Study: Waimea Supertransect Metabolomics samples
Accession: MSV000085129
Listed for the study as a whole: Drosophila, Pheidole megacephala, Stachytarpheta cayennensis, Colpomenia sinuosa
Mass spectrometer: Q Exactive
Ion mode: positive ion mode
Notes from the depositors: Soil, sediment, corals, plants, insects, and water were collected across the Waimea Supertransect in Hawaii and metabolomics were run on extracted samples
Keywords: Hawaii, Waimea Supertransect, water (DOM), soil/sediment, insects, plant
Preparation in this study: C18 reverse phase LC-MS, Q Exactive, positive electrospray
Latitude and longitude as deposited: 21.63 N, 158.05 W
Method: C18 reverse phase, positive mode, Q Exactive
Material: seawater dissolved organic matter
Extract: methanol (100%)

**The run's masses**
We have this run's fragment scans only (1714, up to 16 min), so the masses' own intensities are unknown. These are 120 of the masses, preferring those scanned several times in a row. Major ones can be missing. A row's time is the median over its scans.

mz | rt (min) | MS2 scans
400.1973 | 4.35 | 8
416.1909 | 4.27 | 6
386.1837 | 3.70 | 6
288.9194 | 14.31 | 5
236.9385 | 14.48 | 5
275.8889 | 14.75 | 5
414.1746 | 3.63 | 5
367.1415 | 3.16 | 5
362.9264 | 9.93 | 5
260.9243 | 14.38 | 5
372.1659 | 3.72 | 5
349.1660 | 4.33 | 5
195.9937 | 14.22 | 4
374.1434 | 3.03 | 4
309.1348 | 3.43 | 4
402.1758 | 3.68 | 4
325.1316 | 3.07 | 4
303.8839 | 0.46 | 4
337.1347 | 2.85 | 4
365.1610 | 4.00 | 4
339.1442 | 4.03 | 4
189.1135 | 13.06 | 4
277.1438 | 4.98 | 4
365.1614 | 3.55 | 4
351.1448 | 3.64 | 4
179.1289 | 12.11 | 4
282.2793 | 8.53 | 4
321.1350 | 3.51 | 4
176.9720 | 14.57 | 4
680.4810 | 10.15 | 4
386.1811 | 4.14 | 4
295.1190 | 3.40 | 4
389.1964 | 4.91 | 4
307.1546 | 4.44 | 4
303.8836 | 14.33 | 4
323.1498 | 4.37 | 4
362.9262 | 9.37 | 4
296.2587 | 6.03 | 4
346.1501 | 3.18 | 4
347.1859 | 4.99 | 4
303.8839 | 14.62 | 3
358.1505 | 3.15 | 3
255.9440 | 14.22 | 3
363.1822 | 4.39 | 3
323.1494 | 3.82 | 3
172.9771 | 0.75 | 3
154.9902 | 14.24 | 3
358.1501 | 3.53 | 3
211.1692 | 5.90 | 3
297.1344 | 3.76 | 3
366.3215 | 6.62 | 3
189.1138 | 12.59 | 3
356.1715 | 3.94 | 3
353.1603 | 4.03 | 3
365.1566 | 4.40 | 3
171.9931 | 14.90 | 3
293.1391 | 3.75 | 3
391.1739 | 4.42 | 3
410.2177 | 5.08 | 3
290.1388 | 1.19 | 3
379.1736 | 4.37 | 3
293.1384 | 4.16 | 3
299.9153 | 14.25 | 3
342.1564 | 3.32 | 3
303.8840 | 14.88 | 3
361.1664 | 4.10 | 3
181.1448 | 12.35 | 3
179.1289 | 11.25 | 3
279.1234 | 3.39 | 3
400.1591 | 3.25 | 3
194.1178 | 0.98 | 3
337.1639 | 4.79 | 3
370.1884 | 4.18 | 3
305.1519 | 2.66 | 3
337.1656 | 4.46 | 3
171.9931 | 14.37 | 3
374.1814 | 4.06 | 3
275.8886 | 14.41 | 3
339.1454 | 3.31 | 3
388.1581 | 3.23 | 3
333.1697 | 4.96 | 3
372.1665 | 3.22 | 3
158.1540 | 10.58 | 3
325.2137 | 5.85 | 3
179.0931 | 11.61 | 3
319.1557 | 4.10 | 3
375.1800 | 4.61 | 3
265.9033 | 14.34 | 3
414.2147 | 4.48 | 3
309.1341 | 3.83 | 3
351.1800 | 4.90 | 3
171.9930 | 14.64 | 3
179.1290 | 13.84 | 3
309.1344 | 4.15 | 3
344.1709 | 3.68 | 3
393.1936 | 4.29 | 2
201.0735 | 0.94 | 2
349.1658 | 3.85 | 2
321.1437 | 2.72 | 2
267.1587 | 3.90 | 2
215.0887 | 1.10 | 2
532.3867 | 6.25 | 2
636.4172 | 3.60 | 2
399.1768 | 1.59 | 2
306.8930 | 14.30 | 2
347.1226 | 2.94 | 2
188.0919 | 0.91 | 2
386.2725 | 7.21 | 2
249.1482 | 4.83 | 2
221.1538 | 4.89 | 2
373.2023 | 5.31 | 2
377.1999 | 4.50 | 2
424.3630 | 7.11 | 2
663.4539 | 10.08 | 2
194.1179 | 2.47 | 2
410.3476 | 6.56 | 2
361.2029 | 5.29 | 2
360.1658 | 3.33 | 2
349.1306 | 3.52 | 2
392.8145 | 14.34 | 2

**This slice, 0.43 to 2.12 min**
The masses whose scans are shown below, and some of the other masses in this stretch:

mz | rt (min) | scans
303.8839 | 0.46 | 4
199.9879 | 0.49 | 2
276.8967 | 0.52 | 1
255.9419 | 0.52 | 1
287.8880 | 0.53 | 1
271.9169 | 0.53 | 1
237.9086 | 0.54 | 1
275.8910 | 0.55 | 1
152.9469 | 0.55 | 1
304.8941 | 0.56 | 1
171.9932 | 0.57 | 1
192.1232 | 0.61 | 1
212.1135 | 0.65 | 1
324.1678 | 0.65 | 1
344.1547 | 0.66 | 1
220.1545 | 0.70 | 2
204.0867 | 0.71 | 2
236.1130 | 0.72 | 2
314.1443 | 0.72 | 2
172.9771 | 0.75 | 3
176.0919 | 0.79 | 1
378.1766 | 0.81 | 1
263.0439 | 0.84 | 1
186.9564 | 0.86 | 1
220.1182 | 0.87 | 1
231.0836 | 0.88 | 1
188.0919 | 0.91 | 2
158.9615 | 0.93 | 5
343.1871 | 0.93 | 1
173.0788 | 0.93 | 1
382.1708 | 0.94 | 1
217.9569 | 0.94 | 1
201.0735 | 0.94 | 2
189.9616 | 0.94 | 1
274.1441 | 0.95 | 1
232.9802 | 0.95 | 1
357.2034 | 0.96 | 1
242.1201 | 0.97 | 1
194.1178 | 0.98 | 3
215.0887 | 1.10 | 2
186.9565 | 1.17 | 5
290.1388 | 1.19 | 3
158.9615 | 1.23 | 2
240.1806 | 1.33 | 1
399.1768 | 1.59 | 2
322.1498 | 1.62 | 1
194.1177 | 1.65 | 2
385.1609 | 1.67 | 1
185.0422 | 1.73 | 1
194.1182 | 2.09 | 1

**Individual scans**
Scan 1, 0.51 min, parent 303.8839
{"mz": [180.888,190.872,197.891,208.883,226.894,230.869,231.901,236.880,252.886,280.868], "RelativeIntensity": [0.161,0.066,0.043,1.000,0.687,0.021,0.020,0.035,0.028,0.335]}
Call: Likely inorganic or metal-containing ion. (p = 0.80)

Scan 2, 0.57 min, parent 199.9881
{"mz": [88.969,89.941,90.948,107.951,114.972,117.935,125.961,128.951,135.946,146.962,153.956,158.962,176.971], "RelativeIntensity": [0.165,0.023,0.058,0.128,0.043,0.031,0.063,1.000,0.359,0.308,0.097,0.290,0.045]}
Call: Likely inorganic or metal-containing ion. (p = 0.80)

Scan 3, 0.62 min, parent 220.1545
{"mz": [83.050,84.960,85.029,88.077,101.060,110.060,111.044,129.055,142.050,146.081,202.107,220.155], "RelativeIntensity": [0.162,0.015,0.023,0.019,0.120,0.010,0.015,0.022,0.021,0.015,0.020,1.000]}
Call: Composition C10H22NO4+; not identified further. (p = 0.97).
Structure candidates for C10H18O4 [M+NH4]+, most likely first:
5-butoxy-2,3,3a,5,6,6a-hexahydrofuro[3,2-b]furan-3-ol, CCCCOC1CC2OCC(O)C2O1: 16%
other: 84%
Peaks:
m/z 220.155 C10H22NO4+ (precursor)
m/z 111.044 C6H7O2+
m/z 101.060 C5H9O2+
m/z 85.029 C4H5O2+
m/z 83.050 C5H7O+

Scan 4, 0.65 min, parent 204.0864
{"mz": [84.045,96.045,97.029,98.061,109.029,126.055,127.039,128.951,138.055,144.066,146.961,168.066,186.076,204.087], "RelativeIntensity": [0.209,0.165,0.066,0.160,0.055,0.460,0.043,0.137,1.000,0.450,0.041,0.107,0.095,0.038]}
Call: Composition C8H14NO5+; not identified further. Possibly formed in the source. (p = 1.00).
Peaks:
m/z 204.087 C8H14NO5+ (precursor)
m/z 186.076 C8H12NO4+ (loss of H2O)
m/z 168.066 C8H10NO3+ (loss of 2 H2O)
m/z 144.066 C6H10NO3+ (loss of C2H4O2)
m/z 138.055 C7H8NO2+
m/z 127.039 C6H7O3+ (loss of C2H7NO2)
m/z 126.055 C6H8NO2+ (loss of C2H6O3)
m/z 109.029 C6H5O2+
m/z 98.061 C5H8NO+
m/z 97.029 C5H5O2+
m/z 96.045 C5H6NO+
m/z 84.045 C4H6NO+

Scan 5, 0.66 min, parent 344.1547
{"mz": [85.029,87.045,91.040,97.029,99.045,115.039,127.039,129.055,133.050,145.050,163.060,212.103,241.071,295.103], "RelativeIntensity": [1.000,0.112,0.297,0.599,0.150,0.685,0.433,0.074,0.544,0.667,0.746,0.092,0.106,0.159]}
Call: C12H26NO10+; most likely C12H22O10 as [M+NH4]+. No structure assigned. (p = 0.99). Likely class: Organooxygen compounds.
Peaks:
m/z 295.103 C11H19O9+
m/z 241.071 C11H13O6+
m/z 163.060 C6H11O5+
m/z 145.050 C6H9O4+
m/z 133.050 C5H9O4+
m/z 129.055 C6H9O3+
m/z 127.039 C6H7O3+
m/z 115.039 C5H7O3+
m/z 99.045 C5H7O2+
m/z 97.029 C5H5O2+
m/z 91.040 C3H7O3+
m/z 87.045 C4H7O2+
m/z 85.029 C4H5O2+

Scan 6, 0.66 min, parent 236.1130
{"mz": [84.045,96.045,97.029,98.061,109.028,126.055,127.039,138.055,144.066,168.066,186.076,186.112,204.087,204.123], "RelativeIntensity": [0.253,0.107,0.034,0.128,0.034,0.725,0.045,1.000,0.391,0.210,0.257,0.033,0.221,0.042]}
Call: Likely Methyl 2-acetamido-2-deoxy-glucopyranoside, COC1OC(CO)C(O)C(O)C1NC(C)=O or a close isomer (C9H17NO6, [M+H]+). (p = 0.78). Likely class: Organooxygen compounds.
Peaks:
m/z 204.087 C8H14NO5+ (loss of CH4O)
m/z 186.076 C8H12NO4+
m/z 168.066 C8H10NO3+
m/z 144.066 C6H10NO3+ (loss of C3H8O3)
m/z 138.055 C7H8NO2+
m/z 127.039 C6H7O3+
m/z 126.055 C6H8NO2+
m/z 98.061 C5H8NO+
m/z 96.045 C5H6NO+
m/z 84.045 C4H6NO+

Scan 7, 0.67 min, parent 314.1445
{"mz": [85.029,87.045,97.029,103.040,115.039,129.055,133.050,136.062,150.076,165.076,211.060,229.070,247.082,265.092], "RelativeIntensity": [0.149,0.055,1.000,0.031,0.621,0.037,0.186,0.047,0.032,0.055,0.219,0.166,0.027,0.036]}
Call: C11H24NO9+; most likely C11H20O9 as [M+NH4]+. No structure assigned. (p = 0.94).
Peaks:
m/z 211.060 C10H11O5+
m/z 165.076 C6H13O5+
m/z 133.050 C5H9O4+
m/z 115.039 C5H7O3+
m/z 97.029 C5H5O2+
m/z 87.045 C4H7O2+
m/z 85.029 C4H5O2+

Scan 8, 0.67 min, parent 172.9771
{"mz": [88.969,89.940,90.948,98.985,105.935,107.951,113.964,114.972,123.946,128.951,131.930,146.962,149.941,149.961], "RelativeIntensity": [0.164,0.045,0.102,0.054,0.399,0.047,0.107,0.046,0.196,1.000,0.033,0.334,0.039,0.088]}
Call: Likely inorganic or metal-containing ion. (p = 0.80)

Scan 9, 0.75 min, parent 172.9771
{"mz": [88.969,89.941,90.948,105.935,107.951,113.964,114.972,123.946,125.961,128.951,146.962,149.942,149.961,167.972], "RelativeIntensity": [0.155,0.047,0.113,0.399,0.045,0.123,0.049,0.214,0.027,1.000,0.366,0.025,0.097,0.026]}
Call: Likely inorganic or metal-containing ion. (p = 0.80)

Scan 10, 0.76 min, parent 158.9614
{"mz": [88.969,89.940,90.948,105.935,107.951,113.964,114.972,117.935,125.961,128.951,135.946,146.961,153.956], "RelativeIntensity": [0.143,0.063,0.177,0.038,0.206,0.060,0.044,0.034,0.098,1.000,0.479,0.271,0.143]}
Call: Likely salt cluster ion. (p = 0.80)

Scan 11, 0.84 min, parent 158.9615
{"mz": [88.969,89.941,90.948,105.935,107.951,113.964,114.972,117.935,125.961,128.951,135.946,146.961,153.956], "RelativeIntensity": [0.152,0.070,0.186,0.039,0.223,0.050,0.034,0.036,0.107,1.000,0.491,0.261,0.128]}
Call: Likely salt cluster ion. (p = 0.80)

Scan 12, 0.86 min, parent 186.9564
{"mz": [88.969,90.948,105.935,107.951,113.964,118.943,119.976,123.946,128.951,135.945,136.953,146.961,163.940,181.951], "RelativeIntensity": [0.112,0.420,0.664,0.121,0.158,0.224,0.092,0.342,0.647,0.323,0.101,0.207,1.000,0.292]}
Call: Likely inorganic or metal-containing ion. (p = 0.80)

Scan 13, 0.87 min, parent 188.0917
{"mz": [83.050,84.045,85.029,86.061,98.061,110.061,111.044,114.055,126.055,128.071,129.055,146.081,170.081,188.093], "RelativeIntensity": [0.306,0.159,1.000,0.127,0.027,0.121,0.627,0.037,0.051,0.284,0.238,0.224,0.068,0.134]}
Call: Composition C8H14NO4+; not identified further. (p = 1.00). Likely class: Organooxygen compounds. Possibly formed in the source.
Peaks:
m/z 188.093 C8H14NO4+ (precursor)
m/z 170.081 C8H12NO3+ (loss of H2O)
m/z 146.081 C6H12NO3+ (loss of C2H2O)
m/z 129.055 C6H9O3+ (loss of C2H5NO)
m/z 128.071 C6H10NO2+ (loss of C2H4O2)
m/z 126.055 C6H8NO2+ (loss of C2H6O2)
m/z 111.044 C6H7O2+ (loss of C2H7NO2)
m/z 110.061 C6H8NO+ (loss of C2H6O3)
m/z 86.061 C4H8NO+
m/z 85.029 C4H5O2+
m/z 84.045 C4H6NO+
m/z 83.050 C5H7O+

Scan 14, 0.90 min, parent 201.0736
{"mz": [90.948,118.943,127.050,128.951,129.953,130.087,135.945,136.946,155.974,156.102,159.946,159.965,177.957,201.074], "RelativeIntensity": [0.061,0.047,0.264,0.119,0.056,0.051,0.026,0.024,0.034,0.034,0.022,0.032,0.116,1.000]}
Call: Likely inorganic or metal-containing ion. This scan alone may not settle the call. (p = 0.78)

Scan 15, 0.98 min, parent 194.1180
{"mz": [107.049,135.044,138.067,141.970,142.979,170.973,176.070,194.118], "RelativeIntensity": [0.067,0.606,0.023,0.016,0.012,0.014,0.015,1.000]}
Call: Composition C11H16NO2+; not identified further. (p = 0.99).
Peaks:
m/z 194.118 C11H16NO2+ (precursor)
m/z 135.044 C8H7O2+ (loss of C3H9N)
m/z 107.049 C7H7O+ (loss of C4H9NO)

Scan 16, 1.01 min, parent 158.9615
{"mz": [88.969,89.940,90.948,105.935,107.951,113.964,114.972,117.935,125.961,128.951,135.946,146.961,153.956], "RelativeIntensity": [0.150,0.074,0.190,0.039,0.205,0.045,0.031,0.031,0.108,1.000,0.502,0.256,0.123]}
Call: Likely salt cluster ion. (p = 0.80)

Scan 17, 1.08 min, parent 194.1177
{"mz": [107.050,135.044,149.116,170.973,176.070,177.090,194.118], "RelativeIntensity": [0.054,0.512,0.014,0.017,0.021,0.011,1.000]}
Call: Composition C11H16NO2+; not identified further. (p = 0.99).
Peaks:
m/z 194.118 C11H16NO2+ (precursor)
m/z 135.044 C8H7O2+ (loss of C3H9N)
m/z 107.050 C7H7O+ (loss of C4H9NO)

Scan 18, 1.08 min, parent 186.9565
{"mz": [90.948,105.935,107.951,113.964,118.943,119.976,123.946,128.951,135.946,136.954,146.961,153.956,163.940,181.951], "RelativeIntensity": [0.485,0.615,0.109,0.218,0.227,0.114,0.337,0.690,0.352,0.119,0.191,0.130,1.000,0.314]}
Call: Likely inorganic or metal-containing ion. (p = 0.80)

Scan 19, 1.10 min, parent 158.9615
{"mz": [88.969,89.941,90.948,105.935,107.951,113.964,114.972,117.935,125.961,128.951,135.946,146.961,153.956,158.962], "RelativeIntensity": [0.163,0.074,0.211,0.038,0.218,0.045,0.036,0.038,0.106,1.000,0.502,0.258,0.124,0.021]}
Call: Likely salt cluster ion. (p = 0.80)

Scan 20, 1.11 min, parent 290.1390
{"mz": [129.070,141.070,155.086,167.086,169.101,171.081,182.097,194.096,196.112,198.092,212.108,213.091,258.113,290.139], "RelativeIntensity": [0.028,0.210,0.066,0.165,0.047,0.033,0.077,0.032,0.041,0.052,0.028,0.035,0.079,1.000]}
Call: Composition C16H20NO4+; not identified further. (p = 1.00).
Peaks:
m/z 290.139 C16H20NO4+ (precursor)
m/z 258.113 C15H16NO3+ (loss of CH4O)
m/z 213.091 C14H13O2+ (loss of C2H7NO2)
m/z 212.108 C14H14NO+ (loss of C2H6O3)
m/z 198.092 C13H12NO+ (loss of C3H8O3)
m/z 196.112 C14H14N+ (loss of C2H6O4)
m/z 194.096 C14H12N+
m/z 182.097 C13H12N+
m/z 171.081 C12H11O+
m/z 169.101 C13H13+
m/z 167.086 C13H11+
m/z 155.086 C12H11+
m/z 141.070 C11H9+
m/z 129.070 C10H9+

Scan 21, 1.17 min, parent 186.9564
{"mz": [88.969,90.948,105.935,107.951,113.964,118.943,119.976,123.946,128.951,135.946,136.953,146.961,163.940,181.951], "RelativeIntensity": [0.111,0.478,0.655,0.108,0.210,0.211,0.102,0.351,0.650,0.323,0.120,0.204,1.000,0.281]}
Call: Likely inorganic or metal-containing ion. (p = 0.80)

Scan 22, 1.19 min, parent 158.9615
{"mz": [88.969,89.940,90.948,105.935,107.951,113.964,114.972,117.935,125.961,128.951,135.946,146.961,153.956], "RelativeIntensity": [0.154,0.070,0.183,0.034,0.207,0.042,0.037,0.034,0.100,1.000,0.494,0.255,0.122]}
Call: Likely salt cluster ion. (p = 0.80)

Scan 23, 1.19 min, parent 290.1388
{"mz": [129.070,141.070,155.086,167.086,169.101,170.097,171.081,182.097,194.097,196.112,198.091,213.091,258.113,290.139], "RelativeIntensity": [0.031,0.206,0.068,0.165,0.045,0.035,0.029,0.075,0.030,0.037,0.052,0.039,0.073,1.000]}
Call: Composition C16H20NO4+; not identified further. (p = 1.00).
Peaks:
m/z 290.139 C16H20NO4+ (precursor)
m/z 258.113 C15H16NO3+ (loss of CH4O)
m/z 213.091 C14H13O2+ (loss of C2H7NO2)
m/z 198.091 C13H12NO+ (loss of C3H8O3)
m/z 196.112 C14H14N+ (loss of C2H6O4)
m/z 194.097 C14H12N+
m/z 182.097 C13H12N+
m/z 171.081 C12H11O+
m/z 170.097 C12H12N+
m/z 169.101 C13H13+
m/z 167.086 C13H11+
m/z 155.086 C12H11+
m/z 141.070 C11H9+
m/z 129.070 C10H9+

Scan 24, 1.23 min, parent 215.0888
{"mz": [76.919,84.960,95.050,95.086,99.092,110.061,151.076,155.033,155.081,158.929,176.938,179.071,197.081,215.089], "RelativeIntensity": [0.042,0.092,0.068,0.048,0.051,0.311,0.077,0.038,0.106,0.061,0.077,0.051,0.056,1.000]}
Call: Best ion formula, uncertain: C8H16NaO5+. The call may need more than this one scan.

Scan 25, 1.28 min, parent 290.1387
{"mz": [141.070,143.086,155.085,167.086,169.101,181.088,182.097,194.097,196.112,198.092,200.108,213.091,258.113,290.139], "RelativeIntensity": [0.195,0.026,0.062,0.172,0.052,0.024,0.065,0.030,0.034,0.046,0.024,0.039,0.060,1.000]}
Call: Composition C16H20NO4+; not identified further. (p = 1.00).
Peaks:
m/z 290.139 C16H20NO4+ (precursor)
m/z 258.113 C15H16NO3+ (loss of CH4O)
m/z 200.108 C13H14NO+ (loss of C3H6O3)
m/z 198.092 C13H12NO+ (loss of C3H8O3)
m/z 196.112 C14H14N+ (loss of C2H6O4)
m/z 194.097 C14H12N+
m/z 182.097 C13H12N+
m/z 181.088 C13H11N+•
m/z 169.101 C13H13+
m/z 167.086 C13H11+
m/z 155.085 C12H11+
m/z 143.086 C11H11+
m/z 141.070 C11H9+

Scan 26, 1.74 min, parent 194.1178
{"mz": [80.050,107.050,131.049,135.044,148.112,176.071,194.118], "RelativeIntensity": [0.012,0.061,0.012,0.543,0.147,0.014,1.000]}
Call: C11H16NO2+; most likely C11H15NO2 as [M+H]+. No structure assigned. (p = 0.84).
Structure candidates for C11H15NO2 [M+H]+, most likely first:
2-phenyl-2-(propylamino)acetic acid, CCCNC(C(=O)O)c1ccccc1: 13%
2-phenyl-2-(trimethylazaniumyl)acetate, C[N+](C)(C)C(C(=O)[O-])c1ccccc1: 7%
other: 80%
Peaks:
m/z 194.118 C11H16NO2+ (precursor)
m/z 148.112 C10H14N+ (loss of CH2O2)
m/z 135.044 C8H7O2+ (loss of C3H9N)
m/z 107.050 C7H7O+ (loss of C4H9NO)

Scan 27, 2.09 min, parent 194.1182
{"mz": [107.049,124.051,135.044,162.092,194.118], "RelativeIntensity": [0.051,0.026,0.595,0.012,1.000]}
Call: Composition C11H16NO2+; not identified further. (p = 1.00).
Peaks:
m/z 194.118 C11H16NO2+ (precursor)
m/z 135.044 C8H7O2+ (loss of C3H9N)
m/z 107.049 C7H7O+ (loss of C4H9NO)

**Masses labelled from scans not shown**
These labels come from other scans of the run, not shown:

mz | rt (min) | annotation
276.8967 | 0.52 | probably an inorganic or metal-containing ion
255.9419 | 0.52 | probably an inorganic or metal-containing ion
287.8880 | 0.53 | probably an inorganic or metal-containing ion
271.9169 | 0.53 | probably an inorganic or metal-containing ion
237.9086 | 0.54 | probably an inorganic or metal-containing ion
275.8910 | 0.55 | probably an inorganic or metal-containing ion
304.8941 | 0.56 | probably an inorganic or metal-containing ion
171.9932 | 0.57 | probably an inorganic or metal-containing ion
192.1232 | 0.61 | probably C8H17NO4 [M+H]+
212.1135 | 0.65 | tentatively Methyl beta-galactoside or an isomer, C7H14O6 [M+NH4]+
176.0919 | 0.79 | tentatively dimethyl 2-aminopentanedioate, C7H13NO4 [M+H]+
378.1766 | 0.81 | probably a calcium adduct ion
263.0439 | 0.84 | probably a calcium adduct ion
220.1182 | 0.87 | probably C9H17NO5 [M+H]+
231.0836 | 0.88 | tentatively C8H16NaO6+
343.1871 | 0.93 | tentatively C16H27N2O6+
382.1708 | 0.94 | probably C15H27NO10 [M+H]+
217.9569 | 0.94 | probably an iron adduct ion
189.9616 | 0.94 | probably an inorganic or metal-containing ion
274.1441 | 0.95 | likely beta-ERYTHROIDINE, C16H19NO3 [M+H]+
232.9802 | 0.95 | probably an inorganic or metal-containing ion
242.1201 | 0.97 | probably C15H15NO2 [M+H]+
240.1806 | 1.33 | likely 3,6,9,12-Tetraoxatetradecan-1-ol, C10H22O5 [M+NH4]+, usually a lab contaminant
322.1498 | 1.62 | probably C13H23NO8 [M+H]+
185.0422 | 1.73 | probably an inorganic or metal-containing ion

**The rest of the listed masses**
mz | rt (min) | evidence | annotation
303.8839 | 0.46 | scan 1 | probably an inorganic or metal-containing ion
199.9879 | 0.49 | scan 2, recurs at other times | probably an inorganic or metal-containing ion (perhaps background, or a peak's tail)
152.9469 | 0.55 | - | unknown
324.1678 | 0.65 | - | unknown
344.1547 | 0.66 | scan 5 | probably C12H22O10 [M+NH4]+
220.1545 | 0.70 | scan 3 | C10H22NO4+
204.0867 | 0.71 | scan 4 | C8H14NO5+
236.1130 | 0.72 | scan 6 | likely Methyl 2-acetamido-2-deoxy-glucopyranoside or an isomer, C9H17NO6 [M+H]+
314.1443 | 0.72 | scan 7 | probably C11H20O9 [M+NH4]+
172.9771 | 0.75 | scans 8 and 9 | probably an inorganic or metal-containing ion
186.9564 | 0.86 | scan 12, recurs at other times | probably an inorganic or metal-containing ion (perhaps background, or a peak's tail)
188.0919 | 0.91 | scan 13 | C8H14NO4+
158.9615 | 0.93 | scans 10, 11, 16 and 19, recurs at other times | probably a salt cluster ion (perhaps background, or a peak's tail)
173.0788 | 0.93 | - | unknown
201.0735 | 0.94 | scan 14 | probably an inorganic or metal-containing ion
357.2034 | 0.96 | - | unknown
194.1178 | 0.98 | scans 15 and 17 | C11H16NO2+
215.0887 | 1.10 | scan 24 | tentatively C8H16NaO5+
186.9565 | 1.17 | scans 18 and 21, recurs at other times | probably an inorganic or metal-containing ion (perhaps background, or a peak's tail)
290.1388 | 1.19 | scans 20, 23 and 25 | C16H20NO4+
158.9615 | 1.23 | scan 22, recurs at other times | probably a salt cluster ion (perhaps background, or a peak's tail)
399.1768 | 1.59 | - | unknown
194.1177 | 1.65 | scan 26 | probably C11H15NO2 [M+H]+
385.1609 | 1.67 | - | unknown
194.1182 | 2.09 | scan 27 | C11H16NO2+